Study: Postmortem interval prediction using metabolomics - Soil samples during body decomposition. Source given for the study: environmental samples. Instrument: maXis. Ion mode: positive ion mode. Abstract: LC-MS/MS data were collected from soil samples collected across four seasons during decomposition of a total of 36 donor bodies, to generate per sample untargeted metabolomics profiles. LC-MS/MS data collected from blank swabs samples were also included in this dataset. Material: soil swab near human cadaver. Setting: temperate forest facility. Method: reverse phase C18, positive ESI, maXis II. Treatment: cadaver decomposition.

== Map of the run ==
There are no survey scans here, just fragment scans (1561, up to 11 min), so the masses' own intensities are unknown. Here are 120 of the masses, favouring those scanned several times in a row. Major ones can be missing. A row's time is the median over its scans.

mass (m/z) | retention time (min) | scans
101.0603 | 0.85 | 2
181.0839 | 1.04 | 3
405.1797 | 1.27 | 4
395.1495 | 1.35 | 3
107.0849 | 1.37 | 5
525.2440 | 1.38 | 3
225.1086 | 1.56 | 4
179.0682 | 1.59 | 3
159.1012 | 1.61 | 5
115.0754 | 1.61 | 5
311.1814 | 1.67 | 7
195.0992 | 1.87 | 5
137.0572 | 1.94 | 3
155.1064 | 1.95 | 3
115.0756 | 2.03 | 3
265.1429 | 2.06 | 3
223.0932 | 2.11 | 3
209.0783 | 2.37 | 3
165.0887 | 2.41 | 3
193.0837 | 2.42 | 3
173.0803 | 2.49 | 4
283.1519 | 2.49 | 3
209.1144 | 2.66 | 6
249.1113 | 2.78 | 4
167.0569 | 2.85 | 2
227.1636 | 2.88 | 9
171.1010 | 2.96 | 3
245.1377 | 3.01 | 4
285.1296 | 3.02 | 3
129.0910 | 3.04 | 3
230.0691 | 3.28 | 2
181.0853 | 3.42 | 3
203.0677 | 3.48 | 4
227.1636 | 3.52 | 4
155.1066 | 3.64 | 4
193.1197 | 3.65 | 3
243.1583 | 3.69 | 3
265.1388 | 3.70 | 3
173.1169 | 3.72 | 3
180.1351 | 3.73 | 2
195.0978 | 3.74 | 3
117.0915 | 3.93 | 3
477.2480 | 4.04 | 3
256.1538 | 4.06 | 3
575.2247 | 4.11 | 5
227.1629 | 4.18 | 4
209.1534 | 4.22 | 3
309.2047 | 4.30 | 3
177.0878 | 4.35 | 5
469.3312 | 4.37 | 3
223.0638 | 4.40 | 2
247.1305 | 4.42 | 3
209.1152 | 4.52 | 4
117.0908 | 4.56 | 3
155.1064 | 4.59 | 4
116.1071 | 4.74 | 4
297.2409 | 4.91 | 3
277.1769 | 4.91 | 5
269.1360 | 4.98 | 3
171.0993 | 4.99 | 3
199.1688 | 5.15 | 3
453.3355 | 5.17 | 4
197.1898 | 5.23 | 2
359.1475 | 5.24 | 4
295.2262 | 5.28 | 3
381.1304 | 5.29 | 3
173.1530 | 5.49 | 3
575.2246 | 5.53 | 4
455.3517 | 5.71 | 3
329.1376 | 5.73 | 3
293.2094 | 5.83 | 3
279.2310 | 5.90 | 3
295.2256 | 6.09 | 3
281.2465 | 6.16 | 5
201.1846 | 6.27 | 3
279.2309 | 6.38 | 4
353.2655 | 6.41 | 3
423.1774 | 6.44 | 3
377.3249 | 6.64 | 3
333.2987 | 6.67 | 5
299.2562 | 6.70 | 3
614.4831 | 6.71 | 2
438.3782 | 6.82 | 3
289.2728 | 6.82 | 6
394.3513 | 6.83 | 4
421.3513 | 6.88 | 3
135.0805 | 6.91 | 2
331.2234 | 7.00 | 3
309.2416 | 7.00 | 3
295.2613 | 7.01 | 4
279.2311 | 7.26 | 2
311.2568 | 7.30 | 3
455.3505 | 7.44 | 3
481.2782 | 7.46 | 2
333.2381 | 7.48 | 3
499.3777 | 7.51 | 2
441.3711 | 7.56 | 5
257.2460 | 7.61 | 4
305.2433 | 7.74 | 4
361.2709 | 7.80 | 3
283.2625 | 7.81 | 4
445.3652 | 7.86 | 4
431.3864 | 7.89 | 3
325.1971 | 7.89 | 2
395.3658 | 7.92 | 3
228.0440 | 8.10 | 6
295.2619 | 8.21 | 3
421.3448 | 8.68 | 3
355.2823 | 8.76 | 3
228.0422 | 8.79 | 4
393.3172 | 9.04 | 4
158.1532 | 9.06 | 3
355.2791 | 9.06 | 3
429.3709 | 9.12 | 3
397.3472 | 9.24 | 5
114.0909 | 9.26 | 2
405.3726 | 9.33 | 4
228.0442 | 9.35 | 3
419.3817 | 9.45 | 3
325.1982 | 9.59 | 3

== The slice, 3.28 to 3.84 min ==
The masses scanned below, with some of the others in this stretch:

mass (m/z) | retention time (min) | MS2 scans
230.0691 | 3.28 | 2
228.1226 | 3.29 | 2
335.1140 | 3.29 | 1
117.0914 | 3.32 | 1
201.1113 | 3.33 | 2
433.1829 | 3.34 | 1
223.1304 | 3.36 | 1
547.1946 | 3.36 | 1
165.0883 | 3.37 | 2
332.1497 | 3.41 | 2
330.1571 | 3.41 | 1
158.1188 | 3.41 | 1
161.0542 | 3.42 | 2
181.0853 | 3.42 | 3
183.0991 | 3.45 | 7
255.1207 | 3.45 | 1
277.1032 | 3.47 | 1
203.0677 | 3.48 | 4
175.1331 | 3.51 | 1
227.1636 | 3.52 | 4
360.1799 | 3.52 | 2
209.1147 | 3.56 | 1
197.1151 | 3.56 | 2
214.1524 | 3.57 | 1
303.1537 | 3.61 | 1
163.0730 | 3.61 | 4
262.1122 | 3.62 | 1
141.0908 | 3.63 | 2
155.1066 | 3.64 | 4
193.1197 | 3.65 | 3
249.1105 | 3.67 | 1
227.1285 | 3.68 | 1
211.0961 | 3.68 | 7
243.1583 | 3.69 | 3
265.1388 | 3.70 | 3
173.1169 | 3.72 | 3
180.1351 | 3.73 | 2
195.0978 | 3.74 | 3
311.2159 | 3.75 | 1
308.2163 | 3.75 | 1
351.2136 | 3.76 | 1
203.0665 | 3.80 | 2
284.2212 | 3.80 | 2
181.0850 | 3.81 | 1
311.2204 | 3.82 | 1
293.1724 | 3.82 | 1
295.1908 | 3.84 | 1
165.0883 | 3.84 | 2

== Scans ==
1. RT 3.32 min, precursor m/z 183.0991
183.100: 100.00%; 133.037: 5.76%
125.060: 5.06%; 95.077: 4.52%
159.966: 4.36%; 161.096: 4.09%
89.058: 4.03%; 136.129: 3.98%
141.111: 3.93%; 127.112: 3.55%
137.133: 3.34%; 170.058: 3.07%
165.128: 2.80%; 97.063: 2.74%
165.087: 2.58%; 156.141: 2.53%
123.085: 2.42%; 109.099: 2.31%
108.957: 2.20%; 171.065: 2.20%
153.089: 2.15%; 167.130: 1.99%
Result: Composition C6H11N6O+; not identified further. This scan alone may not settle the call.

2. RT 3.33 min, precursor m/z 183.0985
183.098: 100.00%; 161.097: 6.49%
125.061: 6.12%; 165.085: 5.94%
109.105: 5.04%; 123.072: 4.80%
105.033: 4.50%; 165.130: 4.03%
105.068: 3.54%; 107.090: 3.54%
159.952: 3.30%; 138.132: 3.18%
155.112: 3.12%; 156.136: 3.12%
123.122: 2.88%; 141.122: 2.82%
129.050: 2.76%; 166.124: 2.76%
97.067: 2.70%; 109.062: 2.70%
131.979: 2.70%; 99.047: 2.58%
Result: Composition C6H11N6O+; not identified further. This scan alone may not settle the call.

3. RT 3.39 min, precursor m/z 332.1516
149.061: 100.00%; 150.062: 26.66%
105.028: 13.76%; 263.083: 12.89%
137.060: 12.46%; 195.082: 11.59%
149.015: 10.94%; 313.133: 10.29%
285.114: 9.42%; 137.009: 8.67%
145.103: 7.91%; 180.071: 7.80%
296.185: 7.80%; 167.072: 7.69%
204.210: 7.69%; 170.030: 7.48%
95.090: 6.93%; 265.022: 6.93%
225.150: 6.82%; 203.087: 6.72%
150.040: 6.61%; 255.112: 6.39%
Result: Best ion formula, uncertain: C18H22NO5+. This scan alone may not settle the call.
Annotated peaks: 137.060 = C8H9O2+; 149.061 = C9H9O2+; 150.040 = C4H8NO5+; 167.072 = C9H11O3+; 195.082 = C14H11O+; 203.087 = C16H11+; 285.114 = C17H17O4+ loss of CH5NO

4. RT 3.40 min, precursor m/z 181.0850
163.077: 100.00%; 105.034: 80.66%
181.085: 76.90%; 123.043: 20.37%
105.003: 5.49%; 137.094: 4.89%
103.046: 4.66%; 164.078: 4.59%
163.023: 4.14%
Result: Likely formula C10H12O3 ([M+H]+, ion C10H13O3+). This scan alone may not settle the call.
Annotated peaks: 105.034 = C7H5O+ loss of C3H8O2; 123.043 = C7H7O2+ loss of C3H6O; 163.077 = C10H11O2+ loss of H2O; 181.085 = C10H13O3+ (precursor)
Ranked candidates for C10H12O3 [M+H]+: 3-hydroxypropyl benzoate, O=C(OCCCO)c1ccccc1, p=0.24; 2-hydroxypropyl benzoate, CC(O)COC(=O)c1ccccc1, p=0.08; none of these, p=0.68

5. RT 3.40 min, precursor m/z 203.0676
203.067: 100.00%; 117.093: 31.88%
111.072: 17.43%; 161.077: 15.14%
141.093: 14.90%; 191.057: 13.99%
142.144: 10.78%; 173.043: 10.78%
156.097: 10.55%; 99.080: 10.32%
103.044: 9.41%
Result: Comes out with scan 4, and together they fit one molecule, C10H12O3, as [M+H]+ there and [M+Na]+ here. The ion is then C10H12NaO3+.

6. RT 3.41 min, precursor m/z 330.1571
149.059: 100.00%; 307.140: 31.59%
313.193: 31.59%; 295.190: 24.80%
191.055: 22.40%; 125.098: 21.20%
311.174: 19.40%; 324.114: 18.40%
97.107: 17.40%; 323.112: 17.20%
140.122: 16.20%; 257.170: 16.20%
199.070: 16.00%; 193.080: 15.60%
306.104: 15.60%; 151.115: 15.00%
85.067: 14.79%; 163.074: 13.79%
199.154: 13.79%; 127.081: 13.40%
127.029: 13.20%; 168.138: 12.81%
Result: Neutral losses: C8H13NO5 to 127.081. By mass alone: 85.067 C5H9O+. Formula: undetermined. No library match.

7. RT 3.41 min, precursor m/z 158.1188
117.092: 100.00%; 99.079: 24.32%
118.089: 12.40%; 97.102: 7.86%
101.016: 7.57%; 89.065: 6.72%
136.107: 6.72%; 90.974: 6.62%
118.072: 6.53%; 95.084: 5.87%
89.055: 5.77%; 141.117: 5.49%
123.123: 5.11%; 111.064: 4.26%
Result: By mass alone: 97.102 C7H13+. Formula candidates: C8H16NO2+, score 0.15. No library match.

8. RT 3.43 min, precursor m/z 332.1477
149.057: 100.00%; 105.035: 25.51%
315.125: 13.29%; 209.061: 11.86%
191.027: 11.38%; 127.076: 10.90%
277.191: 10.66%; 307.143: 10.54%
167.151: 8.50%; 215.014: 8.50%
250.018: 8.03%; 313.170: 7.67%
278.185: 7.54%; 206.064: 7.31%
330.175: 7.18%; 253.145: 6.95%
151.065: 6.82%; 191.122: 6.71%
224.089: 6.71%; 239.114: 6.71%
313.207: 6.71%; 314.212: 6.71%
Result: Best ion formula, uncertain: C18H22NO5+. Much of the strong signal is not assigned to this ion.

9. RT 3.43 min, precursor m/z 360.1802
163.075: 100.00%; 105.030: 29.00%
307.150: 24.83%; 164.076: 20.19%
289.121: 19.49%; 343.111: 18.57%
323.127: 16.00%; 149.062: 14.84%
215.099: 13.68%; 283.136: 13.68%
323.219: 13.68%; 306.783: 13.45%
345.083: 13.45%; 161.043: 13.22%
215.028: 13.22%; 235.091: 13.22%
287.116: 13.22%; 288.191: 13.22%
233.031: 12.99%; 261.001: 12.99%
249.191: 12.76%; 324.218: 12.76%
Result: Best ion formula, uncertain: C20H26NO5+. Much of the strong signal is not assigned to this ion.

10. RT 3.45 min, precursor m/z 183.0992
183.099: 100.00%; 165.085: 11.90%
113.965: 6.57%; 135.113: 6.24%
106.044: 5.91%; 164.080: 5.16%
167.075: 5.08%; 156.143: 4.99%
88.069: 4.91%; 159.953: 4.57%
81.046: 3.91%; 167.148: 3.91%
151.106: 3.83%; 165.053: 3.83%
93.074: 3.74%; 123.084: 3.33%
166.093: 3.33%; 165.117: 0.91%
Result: Best ion formula, uncertain: C10H15O3+. This scan alone may not settle the call.

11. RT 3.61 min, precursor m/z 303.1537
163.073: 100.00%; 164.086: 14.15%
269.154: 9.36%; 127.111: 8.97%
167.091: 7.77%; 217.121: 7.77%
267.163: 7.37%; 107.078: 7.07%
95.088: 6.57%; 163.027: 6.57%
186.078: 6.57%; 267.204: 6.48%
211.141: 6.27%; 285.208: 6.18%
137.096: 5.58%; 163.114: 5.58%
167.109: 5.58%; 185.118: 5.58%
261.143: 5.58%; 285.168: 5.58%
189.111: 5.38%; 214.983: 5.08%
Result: Formula candidates: C13H23N2O6+, score 0.14. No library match.

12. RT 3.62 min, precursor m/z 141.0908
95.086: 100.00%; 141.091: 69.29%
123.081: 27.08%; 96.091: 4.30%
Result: Composition C8H13O2+; not identified further.
Annotated peaks: 95.086 = C7H11+ loss of CH2O2; 123.081 = C8H11O+ loss of H2O; 141.091 = C8H13O2+ (precursor)

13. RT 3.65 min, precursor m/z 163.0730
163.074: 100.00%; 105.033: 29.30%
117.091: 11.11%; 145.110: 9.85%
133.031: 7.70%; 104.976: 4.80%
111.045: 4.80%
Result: Composition C10H11O2+; not identified further. This scan alone may not settle the call.
Annotated peaks: 105.033 = C7H5O+ loss of C3H6O; 111.045 = C6H7O2+ loss of C4H4; 163.074 = C10H11O2+ (precursor)
Ranked candidates for C10H10O2 [M+H]+: Benzoylacetone, CC(=O)CC(=O)c1ccccc1, p=0.14; 3-methoxy-1-phenylprop-2-en-1-one, COC=CC(=O)c1ccccc1, p=0.05; Allyl benzoate, C=CCOC(=O)c1ccccc1, p=0.03; none of these, p=0.78

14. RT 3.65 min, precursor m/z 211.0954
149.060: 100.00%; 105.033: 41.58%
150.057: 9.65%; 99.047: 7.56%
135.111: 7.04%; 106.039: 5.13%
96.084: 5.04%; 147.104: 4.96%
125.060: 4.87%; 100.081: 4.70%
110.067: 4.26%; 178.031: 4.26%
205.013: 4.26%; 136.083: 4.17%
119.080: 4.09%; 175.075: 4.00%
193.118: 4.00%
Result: Likely 2-(2-Hydroxyethoxy)ethyl benzoate, O=C(OCCOCCO)c1ccccc1 (C11H14O4, [M+H]+). Likely class: Benzene and substituted derivatives. This scan alone may not settle the call.
Annotated peaks: 105.033 = C7H5O+ benzoyl; 125.060 = C7H9O2+ loss of C4H6O2; 149.060 = C9H9O2+ loss of C2H6O2; 175.075 = C11H11O2+ loss of 2 H2O
Ranked candidates for C11H14O4 [M+H]+: 2-(2-Hydroxyethoxy)ethyl benzoate, O=C(OCCOCCO)c1ccccc1, p=0.71; none of these, p=0.29

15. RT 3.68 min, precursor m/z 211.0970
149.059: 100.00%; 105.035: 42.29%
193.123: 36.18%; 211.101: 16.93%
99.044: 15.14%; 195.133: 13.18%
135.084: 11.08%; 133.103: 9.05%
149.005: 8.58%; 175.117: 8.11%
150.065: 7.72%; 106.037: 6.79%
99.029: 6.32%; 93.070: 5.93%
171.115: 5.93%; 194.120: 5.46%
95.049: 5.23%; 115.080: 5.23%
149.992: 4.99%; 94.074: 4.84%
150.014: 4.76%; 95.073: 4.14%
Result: Likely formula C11H14O4 ([M+H]+, ion C11H15O4+). This scan alone may not settle the call.
Annotated peaks: 93.070 = C7H9+; 95.049 = C6H7O+; 99.044 = C5H7O2+; 105.035 = C7H5O+; 133.103 = C10H13+ loss of CH2O4; 149.059 = C9H9O2+ loss of C2H6O2
Ranked candidates for C11H14O4 [M+H]+: 2-(2-Hydroxyethoxy)ethyl benzoate, O=C(OCCOCCO)c1ccccc1, p=0.22; 2-(methoxymethoxy)ethyl benzoate, COCOCCOC(=O)c1ccccc1, p=0.04; none of these, p=0.74

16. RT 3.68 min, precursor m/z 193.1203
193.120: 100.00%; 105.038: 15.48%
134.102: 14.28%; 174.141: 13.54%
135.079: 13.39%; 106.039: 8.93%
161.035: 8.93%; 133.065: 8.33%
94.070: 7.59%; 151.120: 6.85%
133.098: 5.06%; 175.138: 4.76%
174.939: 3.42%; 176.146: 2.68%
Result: Best ion formula, uncertain: C12H17O2+. This spectrum alone may not be enough to confirm it.

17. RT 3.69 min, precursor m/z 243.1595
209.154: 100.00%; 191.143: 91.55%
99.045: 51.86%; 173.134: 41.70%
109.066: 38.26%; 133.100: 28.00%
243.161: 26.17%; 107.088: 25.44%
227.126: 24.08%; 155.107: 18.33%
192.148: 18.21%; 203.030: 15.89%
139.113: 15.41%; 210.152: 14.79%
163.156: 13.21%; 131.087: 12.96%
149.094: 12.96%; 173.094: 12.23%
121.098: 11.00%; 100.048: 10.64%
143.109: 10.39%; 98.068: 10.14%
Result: By mass alone: 163.156 C6H19N4O+, 109.066 C7H9O+. Formula candidates: C13H23O4+, score 0.49. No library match.

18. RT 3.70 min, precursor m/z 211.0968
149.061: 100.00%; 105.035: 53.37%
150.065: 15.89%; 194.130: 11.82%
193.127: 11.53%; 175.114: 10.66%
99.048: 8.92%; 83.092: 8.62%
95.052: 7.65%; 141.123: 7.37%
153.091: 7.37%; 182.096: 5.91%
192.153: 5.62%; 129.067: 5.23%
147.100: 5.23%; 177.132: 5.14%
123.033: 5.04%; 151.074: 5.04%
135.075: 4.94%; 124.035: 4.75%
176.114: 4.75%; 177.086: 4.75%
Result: Best ion formula, uncertain: C11H15O4+.
Annotated peaks: 105.035 = C7H5O+; 149.061 = C9H9O2+ loss of C2H6O2; 151.074 = C9H11O2+ loss of C2H4O2; 153.091 = C9H13O2+ loss of C2H2O2
Ranked candidates for C11H14O4 [M+H]+: 2-(2-Hydroxyethoxy)ethyl benzoate, O=C(OCCOCCO)c1ccccc1, p=0.29; none of these, p=0.71

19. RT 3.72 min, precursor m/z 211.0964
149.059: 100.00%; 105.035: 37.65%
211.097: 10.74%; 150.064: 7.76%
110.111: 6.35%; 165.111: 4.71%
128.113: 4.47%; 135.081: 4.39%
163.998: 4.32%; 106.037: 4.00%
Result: Likely 2-(2-Hydroxyethoxy)ethyl benzoate, O=C(OCCOCCO)c1ccccc1 (C11H14O4, [M+H]+). Likely class: Benzene and substituted derivatives. This scan alone may not settle the call.
Annotated peaks: 105.035 = C7H5O+ benzoyl; 135.081 = C9H11O+ loss of C2H4O3; 149.059 = C9H9O2+ loss of C2H6O2; 211.097 = C11H15O4+ (precursor)
Ranked candidates for C11H14O4 [M+H]+: 2-(2-Hydroxyethoxy)ethyl benzoate, O=C(OCCOCCO)c1ccccc1, p=0.76; none of these, p=0.24

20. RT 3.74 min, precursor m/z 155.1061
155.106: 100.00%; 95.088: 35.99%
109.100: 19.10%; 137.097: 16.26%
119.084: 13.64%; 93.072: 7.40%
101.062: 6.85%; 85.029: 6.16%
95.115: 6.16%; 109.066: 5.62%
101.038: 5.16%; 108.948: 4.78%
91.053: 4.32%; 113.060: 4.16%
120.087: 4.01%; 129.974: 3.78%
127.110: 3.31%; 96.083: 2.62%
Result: Likely formula C9H14O2 ([M+H]+, ion C9H15O2+).

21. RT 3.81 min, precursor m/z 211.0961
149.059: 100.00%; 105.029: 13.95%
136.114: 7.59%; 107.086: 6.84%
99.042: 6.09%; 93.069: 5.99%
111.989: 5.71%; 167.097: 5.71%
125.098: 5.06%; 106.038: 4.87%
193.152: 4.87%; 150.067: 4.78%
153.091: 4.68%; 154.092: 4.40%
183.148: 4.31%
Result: Formula candidates: C11H15O4+, score 0.61. Top candidate: [M+H]+ of C11H14O4. Under C11H15O4+: assigned ions: 153.091 C9H13O2+, 149.059 C9H9O2+, 125.098 C8H13O+, 107.086 C8H11+, 93.069 C7H9+. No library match.

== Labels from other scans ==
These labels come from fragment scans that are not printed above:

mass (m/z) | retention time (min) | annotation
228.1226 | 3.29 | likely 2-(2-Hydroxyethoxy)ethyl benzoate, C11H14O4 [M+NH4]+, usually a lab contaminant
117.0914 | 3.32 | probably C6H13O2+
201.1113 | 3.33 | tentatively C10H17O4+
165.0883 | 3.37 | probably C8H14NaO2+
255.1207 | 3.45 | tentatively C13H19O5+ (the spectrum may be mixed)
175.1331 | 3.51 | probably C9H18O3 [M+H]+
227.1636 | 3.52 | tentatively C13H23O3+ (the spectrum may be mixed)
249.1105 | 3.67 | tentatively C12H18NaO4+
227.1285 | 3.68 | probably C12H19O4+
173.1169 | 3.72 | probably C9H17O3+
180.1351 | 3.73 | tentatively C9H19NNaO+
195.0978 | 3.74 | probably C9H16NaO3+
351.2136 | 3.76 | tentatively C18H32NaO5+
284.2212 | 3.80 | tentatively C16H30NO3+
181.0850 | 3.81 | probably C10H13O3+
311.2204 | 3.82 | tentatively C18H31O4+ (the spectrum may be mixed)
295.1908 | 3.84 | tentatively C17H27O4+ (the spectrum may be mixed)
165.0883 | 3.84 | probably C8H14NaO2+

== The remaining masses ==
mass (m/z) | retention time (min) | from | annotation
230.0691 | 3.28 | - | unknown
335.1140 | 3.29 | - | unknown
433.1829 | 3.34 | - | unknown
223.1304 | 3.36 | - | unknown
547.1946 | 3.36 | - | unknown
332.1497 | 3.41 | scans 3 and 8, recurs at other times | tentatively C18H22NO5+ (perhaps background, or a peak's tail)
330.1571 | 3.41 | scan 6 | unknown
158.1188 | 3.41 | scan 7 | unknown
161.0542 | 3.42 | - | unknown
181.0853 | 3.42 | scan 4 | probably C10H12O3 [M+H]+
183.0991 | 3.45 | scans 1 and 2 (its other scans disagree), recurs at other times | probably C6H11N6O+ (perhaps background, or a peak's tail)
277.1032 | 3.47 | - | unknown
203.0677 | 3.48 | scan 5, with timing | probably [M+Na]+ of the molecule that gives 181.0853 (C10H12O3)
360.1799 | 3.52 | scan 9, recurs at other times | tentatively C20H26NO5+ (the spectrum may be mixed) (perhaps background, or a peak's tail)
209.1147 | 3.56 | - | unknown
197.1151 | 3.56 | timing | probably [M+Na]+ of the molecule that gives 175.1331 (C9H18O3)
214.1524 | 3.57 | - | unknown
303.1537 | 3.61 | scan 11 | unknown
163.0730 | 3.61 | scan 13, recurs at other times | probably C10H11O2+ (perhaps background, or a peak's tail)
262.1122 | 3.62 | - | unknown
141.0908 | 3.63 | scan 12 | C8H13O2+
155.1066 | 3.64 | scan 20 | probably C9H14O2 [M+H]+
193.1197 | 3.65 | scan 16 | tentatively C12H17O2+
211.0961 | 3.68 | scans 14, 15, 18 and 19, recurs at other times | likely 2-(2-Hydroxyethoxy)ethyl benzoate, C11H14O4 [M+H]+, usually a lab contaminant (perhaps background, or a peak's tail)
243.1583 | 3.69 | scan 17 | unknown
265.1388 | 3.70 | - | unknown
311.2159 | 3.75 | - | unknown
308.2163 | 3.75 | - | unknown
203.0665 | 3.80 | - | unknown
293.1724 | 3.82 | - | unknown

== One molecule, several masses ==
- At 3.42 min, 2 masses probably come from one molecule, C10H12O3: 181.0853 [M+H]+ and 203.0677 [M+Na]+.
- At 3.51 min, 2 masses probably come from one molecule, C9H18O3: 175.1331 [M+H]+ and 197.1151 [M+Na]+.